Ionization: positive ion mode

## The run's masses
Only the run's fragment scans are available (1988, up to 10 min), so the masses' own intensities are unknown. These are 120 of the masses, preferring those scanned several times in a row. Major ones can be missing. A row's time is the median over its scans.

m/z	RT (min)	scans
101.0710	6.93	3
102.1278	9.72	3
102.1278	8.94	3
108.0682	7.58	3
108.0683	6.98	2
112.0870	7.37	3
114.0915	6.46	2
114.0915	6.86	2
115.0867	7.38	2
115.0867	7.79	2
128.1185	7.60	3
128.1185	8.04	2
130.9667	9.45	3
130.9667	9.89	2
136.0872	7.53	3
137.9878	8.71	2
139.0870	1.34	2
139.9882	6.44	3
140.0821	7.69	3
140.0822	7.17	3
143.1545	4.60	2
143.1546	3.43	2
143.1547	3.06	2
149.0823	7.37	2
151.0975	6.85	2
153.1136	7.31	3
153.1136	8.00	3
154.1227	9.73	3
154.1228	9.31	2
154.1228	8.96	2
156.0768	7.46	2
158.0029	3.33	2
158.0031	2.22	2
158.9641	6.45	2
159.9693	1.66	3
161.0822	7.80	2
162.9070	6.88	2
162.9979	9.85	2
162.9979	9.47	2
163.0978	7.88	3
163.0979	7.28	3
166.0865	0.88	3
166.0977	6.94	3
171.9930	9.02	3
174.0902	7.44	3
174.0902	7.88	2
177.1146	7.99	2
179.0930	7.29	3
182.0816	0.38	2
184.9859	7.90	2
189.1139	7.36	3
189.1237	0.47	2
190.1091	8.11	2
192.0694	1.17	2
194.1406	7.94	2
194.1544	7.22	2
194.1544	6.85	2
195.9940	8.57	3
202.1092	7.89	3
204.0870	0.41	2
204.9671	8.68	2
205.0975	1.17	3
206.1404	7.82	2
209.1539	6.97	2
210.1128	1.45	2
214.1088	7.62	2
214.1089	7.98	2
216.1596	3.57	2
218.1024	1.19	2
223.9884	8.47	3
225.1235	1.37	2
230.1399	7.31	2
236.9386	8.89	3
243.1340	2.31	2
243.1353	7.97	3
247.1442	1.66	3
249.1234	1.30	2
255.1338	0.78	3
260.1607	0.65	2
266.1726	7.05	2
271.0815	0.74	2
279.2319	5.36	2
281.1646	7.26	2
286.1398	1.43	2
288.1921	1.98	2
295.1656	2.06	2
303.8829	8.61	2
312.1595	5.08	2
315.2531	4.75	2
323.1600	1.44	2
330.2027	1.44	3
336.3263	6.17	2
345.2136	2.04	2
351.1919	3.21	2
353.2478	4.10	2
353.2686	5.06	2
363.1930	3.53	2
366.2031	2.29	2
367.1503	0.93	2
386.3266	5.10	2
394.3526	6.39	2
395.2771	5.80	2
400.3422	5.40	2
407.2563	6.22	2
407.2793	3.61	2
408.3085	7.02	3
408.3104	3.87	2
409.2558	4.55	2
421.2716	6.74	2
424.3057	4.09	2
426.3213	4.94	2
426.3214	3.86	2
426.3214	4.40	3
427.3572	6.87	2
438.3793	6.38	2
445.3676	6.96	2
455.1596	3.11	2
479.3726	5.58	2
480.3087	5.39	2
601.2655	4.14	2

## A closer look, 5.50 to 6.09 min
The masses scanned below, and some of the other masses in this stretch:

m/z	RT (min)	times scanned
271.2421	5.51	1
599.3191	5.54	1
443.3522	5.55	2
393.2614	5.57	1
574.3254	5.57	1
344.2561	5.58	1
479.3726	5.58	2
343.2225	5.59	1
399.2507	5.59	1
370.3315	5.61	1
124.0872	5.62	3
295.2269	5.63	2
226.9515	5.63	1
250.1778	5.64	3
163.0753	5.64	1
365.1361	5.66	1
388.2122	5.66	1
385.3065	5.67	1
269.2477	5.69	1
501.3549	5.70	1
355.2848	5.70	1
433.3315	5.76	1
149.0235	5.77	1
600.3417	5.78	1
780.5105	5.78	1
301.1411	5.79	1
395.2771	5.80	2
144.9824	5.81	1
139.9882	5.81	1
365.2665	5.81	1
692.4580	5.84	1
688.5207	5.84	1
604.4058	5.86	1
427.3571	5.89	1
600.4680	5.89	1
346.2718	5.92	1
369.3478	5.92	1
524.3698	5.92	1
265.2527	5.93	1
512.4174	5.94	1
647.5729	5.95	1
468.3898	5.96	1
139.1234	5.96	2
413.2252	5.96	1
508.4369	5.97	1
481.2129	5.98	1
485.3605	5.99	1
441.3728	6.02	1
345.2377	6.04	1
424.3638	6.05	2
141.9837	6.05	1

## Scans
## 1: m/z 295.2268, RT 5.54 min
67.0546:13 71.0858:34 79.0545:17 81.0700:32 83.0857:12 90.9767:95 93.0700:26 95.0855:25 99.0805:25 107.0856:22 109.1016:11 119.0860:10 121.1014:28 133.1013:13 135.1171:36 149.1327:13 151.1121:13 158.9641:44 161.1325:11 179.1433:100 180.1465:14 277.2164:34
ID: Ion C18H31O3+, likely [M+H]+ of C18H30O3; structure open. Confidence 0.82.
Peak formulas, by exact mass: 67.0546 C5H7+; 71.0858 C5H11+; 79.0545 C6H7+; 81.0700 C6H9+; 83.0857 C6H11+; 93.0700 C7H9+; 95.0855 C7H11+; 99.0805 C6H11O+ (loss of C12H20O2); 107.0856 C8H11+ (loss of C10H20O3); 109.1016 C8H13+ (loss of C10H18O3); 119.0860 C9H11+ (loss of C9H20O3); 121.1014 C9H13+ (loss of C9H18O3); 133.1013 C10H13+ (loss of C8H18O3); 135.1171 C10H15+ (loss of C8H16O3); 149.1327 C11H17+ (loss of C7H14O3); 151.1121 C10H15O+ (loss of C8H16O2); 161.1325 C12H17+ (loss of C6H14O3); 179.1433 C12H19O+ (loss of C6H12O2); 277.2164 C18H29O2+ (loss of H2O)

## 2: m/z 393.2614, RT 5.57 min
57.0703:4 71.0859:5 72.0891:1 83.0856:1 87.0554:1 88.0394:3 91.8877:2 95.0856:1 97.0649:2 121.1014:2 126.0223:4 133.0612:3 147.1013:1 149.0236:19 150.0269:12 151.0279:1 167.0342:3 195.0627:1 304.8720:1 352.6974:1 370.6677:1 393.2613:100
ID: Ion formula probably C21H38NaO5+. Another ion of the same compound would help confirm this.

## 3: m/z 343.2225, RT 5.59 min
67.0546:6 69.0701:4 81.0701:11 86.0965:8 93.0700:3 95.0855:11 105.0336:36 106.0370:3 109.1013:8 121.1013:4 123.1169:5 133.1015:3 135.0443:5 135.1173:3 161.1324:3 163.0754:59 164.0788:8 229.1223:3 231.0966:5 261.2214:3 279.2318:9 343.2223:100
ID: Small ions: 161.1324 C12H17+, 123.1169 C9H15+, 121.1013 C9H13+, 109.1013 C8H13+, 95.0855 C7H11+, 86.0965 C5H12N+, 81.0701 C6H9+, 69.0701 C5H9+, 67.0546 C5H7+. Formula candidates: C17H31N2O5+ 0.47.

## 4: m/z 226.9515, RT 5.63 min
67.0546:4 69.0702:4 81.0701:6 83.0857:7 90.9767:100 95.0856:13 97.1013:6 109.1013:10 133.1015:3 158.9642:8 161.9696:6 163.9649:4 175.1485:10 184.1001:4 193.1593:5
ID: Likely salt cluster ion. Confidence 0.95.

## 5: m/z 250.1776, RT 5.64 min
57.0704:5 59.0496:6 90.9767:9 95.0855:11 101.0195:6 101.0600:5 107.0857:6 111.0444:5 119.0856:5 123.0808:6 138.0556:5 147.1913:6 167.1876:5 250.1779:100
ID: Composition C13H25NNaO2+; not identified further. Another ion of the same compound would help confirm this. Confidence 0.96.
Peak formulas, by exact mass: 57.0704 C4H9+ (loss of C9H16NNaO2); 59.0496 C3H7O+ (loss of C10H18NNaO); 95.0855 C7H11+ (loss of C6H14NNaO2); 101.0600 C5H9O2+ (loss of C8H16NNa); 107.0857 C8H11+; 111.0444 C6H7O2+; 119.0856 C9H11+; 123.0808 C8H11O+; 250.1779 precursor

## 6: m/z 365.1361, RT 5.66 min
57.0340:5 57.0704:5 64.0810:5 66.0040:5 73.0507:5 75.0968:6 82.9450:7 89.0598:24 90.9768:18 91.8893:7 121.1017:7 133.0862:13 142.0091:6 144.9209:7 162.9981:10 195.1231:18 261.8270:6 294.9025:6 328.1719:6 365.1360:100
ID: Ion formula probably C20H22NaO5+. This scan alone may not settle the call.

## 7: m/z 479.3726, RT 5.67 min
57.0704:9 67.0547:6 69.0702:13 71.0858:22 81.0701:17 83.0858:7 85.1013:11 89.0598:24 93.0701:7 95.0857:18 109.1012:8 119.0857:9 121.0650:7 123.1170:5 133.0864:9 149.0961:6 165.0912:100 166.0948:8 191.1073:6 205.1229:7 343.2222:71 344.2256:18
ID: Ion C29H51O5+, likely [M+H]+ of C29H50O5; structure open. Confidence 0.95. Class: Prenol lipids.
Peak formulas, by exact mass: 57.0704 C4H9+; 67.0547 C5H7+; 69.0702 C5H9+; 71.0858 C5H11+; 81.0701 C6H9+; 83.0858 C6H11+; 85.1013 C6H13+; 93.0701 C7H9+; 95.0857 C7H11+; 109.1012 C8H13+; 119.0857 C9H11+; 121.0650 C8H9O+; 123.1170 C9H15+; 149.0961 C10H13O+; 165.0912 C10H13O2+; 191.1073 C12H15O2+; 205.1229 C13H17O2+
Chance of each structure for C29H50O5 [M+H]+: 28% Cc1c(C)c2c(c(C)c1O)CCC(C)(CCCC(C)CCCC(C)(O)CCC(O)C(C)(C)O)O2; 8% Cc1c(C)c2c(c(C)c1O)CCC(C)(CCCC(CO)CCCC(CO)CCCC(C)CO)O2; 7% CCC(O)C(O)CCC(C)(O)CCCC(C)CCCC1(C)CCc2c(C)c(O)c(C)c(C)c2O1; 57% other

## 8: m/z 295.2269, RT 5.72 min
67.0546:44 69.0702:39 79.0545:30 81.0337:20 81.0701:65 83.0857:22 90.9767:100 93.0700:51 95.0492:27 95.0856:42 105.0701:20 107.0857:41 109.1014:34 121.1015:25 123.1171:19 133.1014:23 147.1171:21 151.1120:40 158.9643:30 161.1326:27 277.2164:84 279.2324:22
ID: Ion C18H31O3+, likely [M+H]+ of C18H30O3; structure open. Confidence 0.82.
Peak formulas, by exact mass: 67.0546 C5H7+; 69.0702 C5H9+; 79.0545 C6H7+; 81.0337 C5H5O+; 81.0701 C6H9+; 83.0857 C6H11+; 93.0700 C7H9+; 95.0492 C6H7O+; 95.0856 C7H11+; 105.0701 C8H9+ (loss of C10H22O3); 107.0857 C8H11+ (loss of C10H20O3); 109.1014 C8H13+ (loss of C10H18O3); 121.1015 C9H13+ (loss of C9H18O3); 123.1171 C9H15+ (loss of C9H16O3); 133.1014 C10H13+ (loss of C8H18O3); 147.1171 C11H15+ (loss of C7H16O3); 151.1120 C10H15O+ (loss of C8H16O2); 161.1326 C12H17+ (loss of C6H14O3); 277.2164 C18H29O2+ (loss of H2O)

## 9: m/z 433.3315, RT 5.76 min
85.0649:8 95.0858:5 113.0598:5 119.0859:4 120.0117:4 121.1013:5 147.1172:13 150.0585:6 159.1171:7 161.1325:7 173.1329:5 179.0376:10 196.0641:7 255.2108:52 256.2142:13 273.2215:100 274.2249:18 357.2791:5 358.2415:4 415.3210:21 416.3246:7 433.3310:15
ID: Tentatively Barbourgenin, CC1C2C(CC3C4CCC5CC(O)CCC5(C)C4CCC32C)OC12CCC(CO)CO2 or a related isomer (C27H44O4, [M+H]+). Confidence 0.51.
Peak formulas, by exact mass: 85.0649 C5H9O+; 95.0858 C7H11+; 113.0598 C6H9O2+; 121.1013 C9H13+; 147.1172 C11H15+; 159.1171 C12H15+; 161.1325 C12H17+; 173.1329 C13H17+; 255.2108 C19H27+ (loss of C8H18O4); 273.2215 C19H29O+ (loss of C8H16O3); 357.2791 C24H37O2+ (loss of C3H8O2); 415.3210 C27H43O3+ (loss of H2O); 433.3310 precursor

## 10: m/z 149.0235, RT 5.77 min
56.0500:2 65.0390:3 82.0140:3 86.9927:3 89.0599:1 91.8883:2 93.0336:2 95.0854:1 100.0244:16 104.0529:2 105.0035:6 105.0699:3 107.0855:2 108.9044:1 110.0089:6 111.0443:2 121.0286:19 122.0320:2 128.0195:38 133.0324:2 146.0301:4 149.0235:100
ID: Composition C8H5O3+; not identified further. This scan alone may not settle the call.

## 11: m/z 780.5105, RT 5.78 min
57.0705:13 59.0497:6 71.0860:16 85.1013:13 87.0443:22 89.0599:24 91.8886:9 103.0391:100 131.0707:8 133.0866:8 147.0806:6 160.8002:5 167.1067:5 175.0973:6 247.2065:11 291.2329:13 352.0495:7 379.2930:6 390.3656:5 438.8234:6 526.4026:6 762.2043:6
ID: Tentatively CCCCCCCCCc1ccc(OCCOCCOCCOCCOCCOCCOCCOCCOCCOCCOCCOCC(=O)O)cc1 or a related isomer (C39H70O14, [M+NH4]+). Confidence 0.52. Class: Phenol ethers.
Peak formulas, by exact mass: 57.0705 C4H9+; 59.0497 C3H7O+; 71.0860 C5H11+; 85.1013 C6H13+; 87.0443 C4H7O2+; 89.0599 C4H9O2+; 103.0391 C4H7O3+; 131.0707 C6H11O3+; 133.0866 C6H13O3+; 147.0806 C10H11O+; 167.1067 C10H15O2+; 175.0973 C8H15O4+; 247.2065 C17H27O+; 291.2329 C19H31O2+
Chance of each structure for C39H70O14 [M+NH4]+: 43% CCCCCCCCCc1ccc(OCCOCCOCCOCCOCCOCCOCCOCCOCCOCCOCCOCC(=O)O)cc1; 6% CCC(C)CCC(CC)c1ccc(OCCOCCOCCOCCOCCOCCOCCOCCOCCOCCOCCOCC(=O)O)cc1; 51% other

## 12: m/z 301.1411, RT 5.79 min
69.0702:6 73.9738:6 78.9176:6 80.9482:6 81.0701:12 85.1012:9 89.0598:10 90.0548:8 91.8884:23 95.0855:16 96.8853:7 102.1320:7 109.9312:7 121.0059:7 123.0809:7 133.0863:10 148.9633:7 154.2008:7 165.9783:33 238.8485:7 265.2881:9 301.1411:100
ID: Ion formula probably C16H22NaO4+. This scan alone may not settle the call.

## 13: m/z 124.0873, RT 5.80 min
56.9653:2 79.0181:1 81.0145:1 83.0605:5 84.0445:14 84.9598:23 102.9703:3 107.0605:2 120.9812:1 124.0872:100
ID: Ion formula probably C6H10N3+. This spectrum alone may not be enough to confirm it.

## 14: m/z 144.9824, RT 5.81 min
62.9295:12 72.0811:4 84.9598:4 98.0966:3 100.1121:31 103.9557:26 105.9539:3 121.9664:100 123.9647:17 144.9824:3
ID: Likely inorganic or metal-containing ion. Confidence 0.80.

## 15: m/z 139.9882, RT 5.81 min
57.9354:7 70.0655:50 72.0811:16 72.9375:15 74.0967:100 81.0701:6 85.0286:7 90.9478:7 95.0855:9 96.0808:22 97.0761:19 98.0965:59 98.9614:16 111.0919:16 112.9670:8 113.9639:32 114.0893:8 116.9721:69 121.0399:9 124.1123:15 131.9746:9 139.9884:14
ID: Likely inorganic or metal-containing ion. This scan alone may not settle the call. Confidence 0.78.

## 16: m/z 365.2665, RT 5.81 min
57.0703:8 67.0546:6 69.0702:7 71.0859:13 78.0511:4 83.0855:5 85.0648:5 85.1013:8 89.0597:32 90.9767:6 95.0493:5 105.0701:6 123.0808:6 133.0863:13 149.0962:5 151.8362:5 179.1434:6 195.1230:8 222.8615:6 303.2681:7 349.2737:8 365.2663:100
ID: Ion formula probably C20H38NaO4+. This scan alone may not settle the call. Confidence 0.72.
Peak formulas, by exact mass: 57.0703 C4H9+; 67.0546 C5H7+; 69.0702 C5H9+; 71.0859 C5H11+; 83.0855 C6H11+; 85.0648 C5H9O+; 85.1013 C6H13+; 95.0493 C6H7O+; 105.0701 C8H9+; 123.0808 C8H11O+; 149.0962 C10H13O+; 179.1434 C12H19O+; 365.2663 precursor

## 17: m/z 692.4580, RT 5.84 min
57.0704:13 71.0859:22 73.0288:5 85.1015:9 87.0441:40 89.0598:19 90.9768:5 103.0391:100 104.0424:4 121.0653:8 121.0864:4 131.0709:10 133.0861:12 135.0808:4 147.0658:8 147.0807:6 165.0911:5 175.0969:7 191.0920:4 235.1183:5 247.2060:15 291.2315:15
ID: Tentatively CCCCCCCCCc1ccc(OCCOCCOCCOCCOCCOCCOCCOCCOCCOCC(=O)O)cc1 or a related isomer (C35H62O12, [M+NH4]+). Confidence 0.53.
Peak formulas, by exact mass: 57.0704 C4H9+; 71.0859 C5H11+; 73.0288 C3H5O2+; 85.1015 C6H13+; 87.0441 C4H7O2+; 89.0598 C4H9O2+; 103.0391 C4H7O3+; 121.0653 C8H9O+; 131.0709 C6H11O3+; 133.0861 C6H13O3+; 147.0658 C6H11O4+; 147.0807 C10H11O+; 165.0911 C10H13O2+; 175.0969 C8H15O4+; 191.0920 C8H15O5+; 235.1183 C10H19O6+; 247.2060 C17H27O+; 291.2315 C19H31O2+
Chance of each structure for C35H62O12 [M+NH4]+: 42% CCCCCCCCCc1ccc(OCCOCCOCCOCCOCCOCCOCCOCCOCCOCC(=O)O)cc1; 6% CCC(C)CCC(CC)c1ccc(OCCOCCOCCOCCOCCOCCOCCOCCOCCOCC(=O)O)cc1; 52% other

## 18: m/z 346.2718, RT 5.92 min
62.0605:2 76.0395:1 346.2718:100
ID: Tentatively the lipid NAE 18:2 (C20H37NO2, [M+Na]+). Another ion of the same compound would help confirm this. Confidence 0.64.
Peak formulas, by exact mass: 62.0605 C2H8NO+; 76.0395 C2H6NO2+; 346.2718 precursor

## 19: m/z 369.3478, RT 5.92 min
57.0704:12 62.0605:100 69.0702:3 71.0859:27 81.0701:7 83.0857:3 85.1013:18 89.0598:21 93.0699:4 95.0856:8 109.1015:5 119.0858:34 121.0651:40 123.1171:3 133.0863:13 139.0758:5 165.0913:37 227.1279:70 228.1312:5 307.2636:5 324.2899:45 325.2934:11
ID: Ion formula probably C22H45N2O2+. Confidence 0.58.
Peak formulas, by exact mass: 57.0704 C4H9+; 62.0605 C2H8NO+; 71.0859 C5H11+; 81.0701 C6H9+; 85.1013 C6H13+; 95.0856 C7H11+; 109.1015 C8H13+; 119.0858 C9H11+; 121.0651 C8H9O+; 139.0758 C8H11O2+; 165.0913 C10H13O2+; 324.2899 C20H38NO2+ (loss of C2H7N)

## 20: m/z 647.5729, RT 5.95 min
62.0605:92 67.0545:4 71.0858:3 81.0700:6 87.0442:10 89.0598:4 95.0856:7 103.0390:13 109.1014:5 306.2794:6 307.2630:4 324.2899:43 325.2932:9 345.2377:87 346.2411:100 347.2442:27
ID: Elutes with scan 18, and the two masses fit one molecule, C20H37NO2, as [M+Na]+ there and [2M+H]+ here. That would make the ion C40H75N2O4+.

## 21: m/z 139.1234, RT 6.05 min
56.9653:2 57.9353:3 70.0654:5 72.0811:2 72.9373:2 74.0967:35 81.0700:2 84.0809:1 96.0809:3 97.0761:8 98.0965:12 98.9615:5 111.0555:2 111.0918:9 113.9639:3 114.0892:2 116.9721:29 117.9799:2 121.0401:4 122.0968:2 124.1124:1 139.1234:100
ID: Ion formula probably C8H15N2+. This scan alone may not settle the call. Confidence 0.72.
Peak formulas, by exact mass: 70.0654 C4H8N+ (loss of C4H7N); 72.0811 C4H10N+ (loss of C4H5N); 74.0967 C4H12N+ (loss of C4H3N); 81.0700 C6H9+ (loss of C2H6N2); 96.0809 C6H10N+ (loss of C2H5N); 97.0761 C5H9N2+ (loss of C3H6); 98.0965 C6H12N+ (loss of C2H3N); 111.0918 C6H11N2+ (loss of C2H4); 122.0968 C8H12N+ (loss of NH3); 139.1234 precursor

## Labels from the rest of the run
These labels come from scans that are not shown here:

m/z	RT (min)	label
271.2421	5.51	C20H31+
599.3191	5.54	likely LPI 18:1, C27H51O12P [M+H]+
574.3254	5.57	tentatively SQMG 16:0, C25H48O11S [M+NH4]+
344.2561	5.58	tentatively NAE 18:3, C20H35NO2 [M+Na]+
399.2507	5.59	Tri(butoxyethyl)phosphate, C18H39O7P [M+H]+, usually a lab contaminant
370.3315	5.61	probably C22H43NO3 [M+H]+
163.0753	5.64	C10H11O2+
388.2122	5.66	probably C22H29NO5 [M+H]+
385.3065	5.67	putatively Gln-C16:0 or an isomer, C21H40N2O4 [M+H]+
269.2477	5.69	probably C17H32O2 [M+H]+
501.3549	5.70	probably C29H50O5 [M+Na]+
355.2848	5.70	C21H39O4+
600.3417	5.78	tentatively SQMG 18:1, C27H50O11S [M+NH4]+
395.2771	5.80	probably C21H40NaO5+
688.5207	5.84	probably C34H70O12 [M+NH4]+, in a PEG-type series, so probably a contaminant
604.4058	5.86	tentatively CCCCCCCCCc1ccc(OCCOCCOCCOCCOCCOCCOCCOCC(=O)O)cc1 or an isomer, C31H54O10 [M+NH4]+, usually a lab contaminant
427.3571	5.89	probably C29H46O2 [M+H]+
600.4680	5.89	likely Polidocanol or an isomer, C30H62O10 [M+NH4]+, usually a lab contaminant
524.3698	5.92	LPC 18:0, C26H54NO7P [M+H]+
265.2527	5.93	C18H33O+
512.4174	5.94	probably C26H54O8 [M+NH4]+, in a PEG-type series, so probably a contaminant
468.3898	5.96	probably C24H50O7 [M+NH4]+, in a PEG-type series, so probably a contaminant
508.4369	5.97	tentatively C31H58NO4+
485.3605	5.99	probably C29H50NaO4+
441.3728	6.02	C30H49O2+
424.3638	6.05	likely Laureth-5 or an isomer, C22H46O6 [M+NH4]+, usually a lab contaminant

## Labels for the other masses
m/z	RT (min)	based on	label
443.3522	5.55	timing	probably [M+H-2H2O]+ of the molecule that gives 479.3726 (C29H50O5)
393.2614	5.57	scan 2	tentatively C21H38NaO5+
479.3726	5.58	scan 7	probably C29H50O5 [M+H]+
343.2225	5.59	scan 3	unknown
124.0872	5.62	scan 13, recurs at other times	tentatively C6H10N3+ (perhaps background, or a peak's tail)
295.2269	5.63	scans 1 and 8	probably C18H30O3 [M+H]+
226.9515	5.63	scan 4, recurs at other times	probably a salt cluster ion (perhaps background, or a peak's tail)
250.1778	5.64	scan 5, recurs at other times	probably C13H25NNaO2+ (perhaps background, or a peak's tail)
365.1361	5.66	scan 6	tentatively C20H22NaO5+
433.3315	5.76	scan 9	tentatively Barbourgenin or an isomer, C27H44O4 [M+H]+
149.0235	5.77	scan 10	probably C8H5O3+
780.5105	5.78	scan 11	tentatively CCCCCCCCCc1ccc(OCCOCCOCCOCCOCCOCCOCCOCCOCCOCCOCCOCC(=O)O)cc1 or an isomer, C39H70O14 [M+NH4]+, usually a lab contaminant
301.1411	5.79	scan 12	tentatively C16H22NaO4+
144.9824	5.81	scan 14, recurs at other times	probably an inorganic or metal-containing ion (perhaps background, or a peak's tail)
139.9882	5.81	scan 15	probably an inorganic or metal-containing ion
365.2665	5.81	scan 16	tentatively C20H38NaO4+
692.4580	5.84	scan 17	tentatively CCCCCCCCCc1ccc(OCCOCCOCCOCCOCCOCCOCCOCCOCCOCC(=O)O)cc1 or an isomer, C35H62O12 [M+NH4]+, usually a lab contaminant
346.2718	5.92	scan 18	tentatively NAE 18:2, C20H37NO2 [M+Na]+
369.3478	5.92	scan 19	tentatively C22H45N2O2+
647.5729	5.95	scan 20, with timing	probably [2M+H]+ of the molecule that gives 346.2718 (tentatively NAE 18:2)
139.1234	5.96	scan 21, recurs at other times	tentatively C8H15N2+ (perhaps background, or a peak's tail)
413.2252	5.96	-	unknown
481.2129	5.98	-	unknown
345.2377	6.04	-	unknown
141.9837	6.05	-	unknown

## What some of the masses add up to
- At 5.58 min, 2 masses probably come from one molecule, C29H50O5: 479.3726 [M+H]+ and 443.3522 [M+H-2H2O]+.
- At 5.92 min, 2 masses probably come from one molecule, tentatively NAE 18:2 (C20H37NO2): 346.2718 [M+Na]+ and 647.5729 [2M+H]+.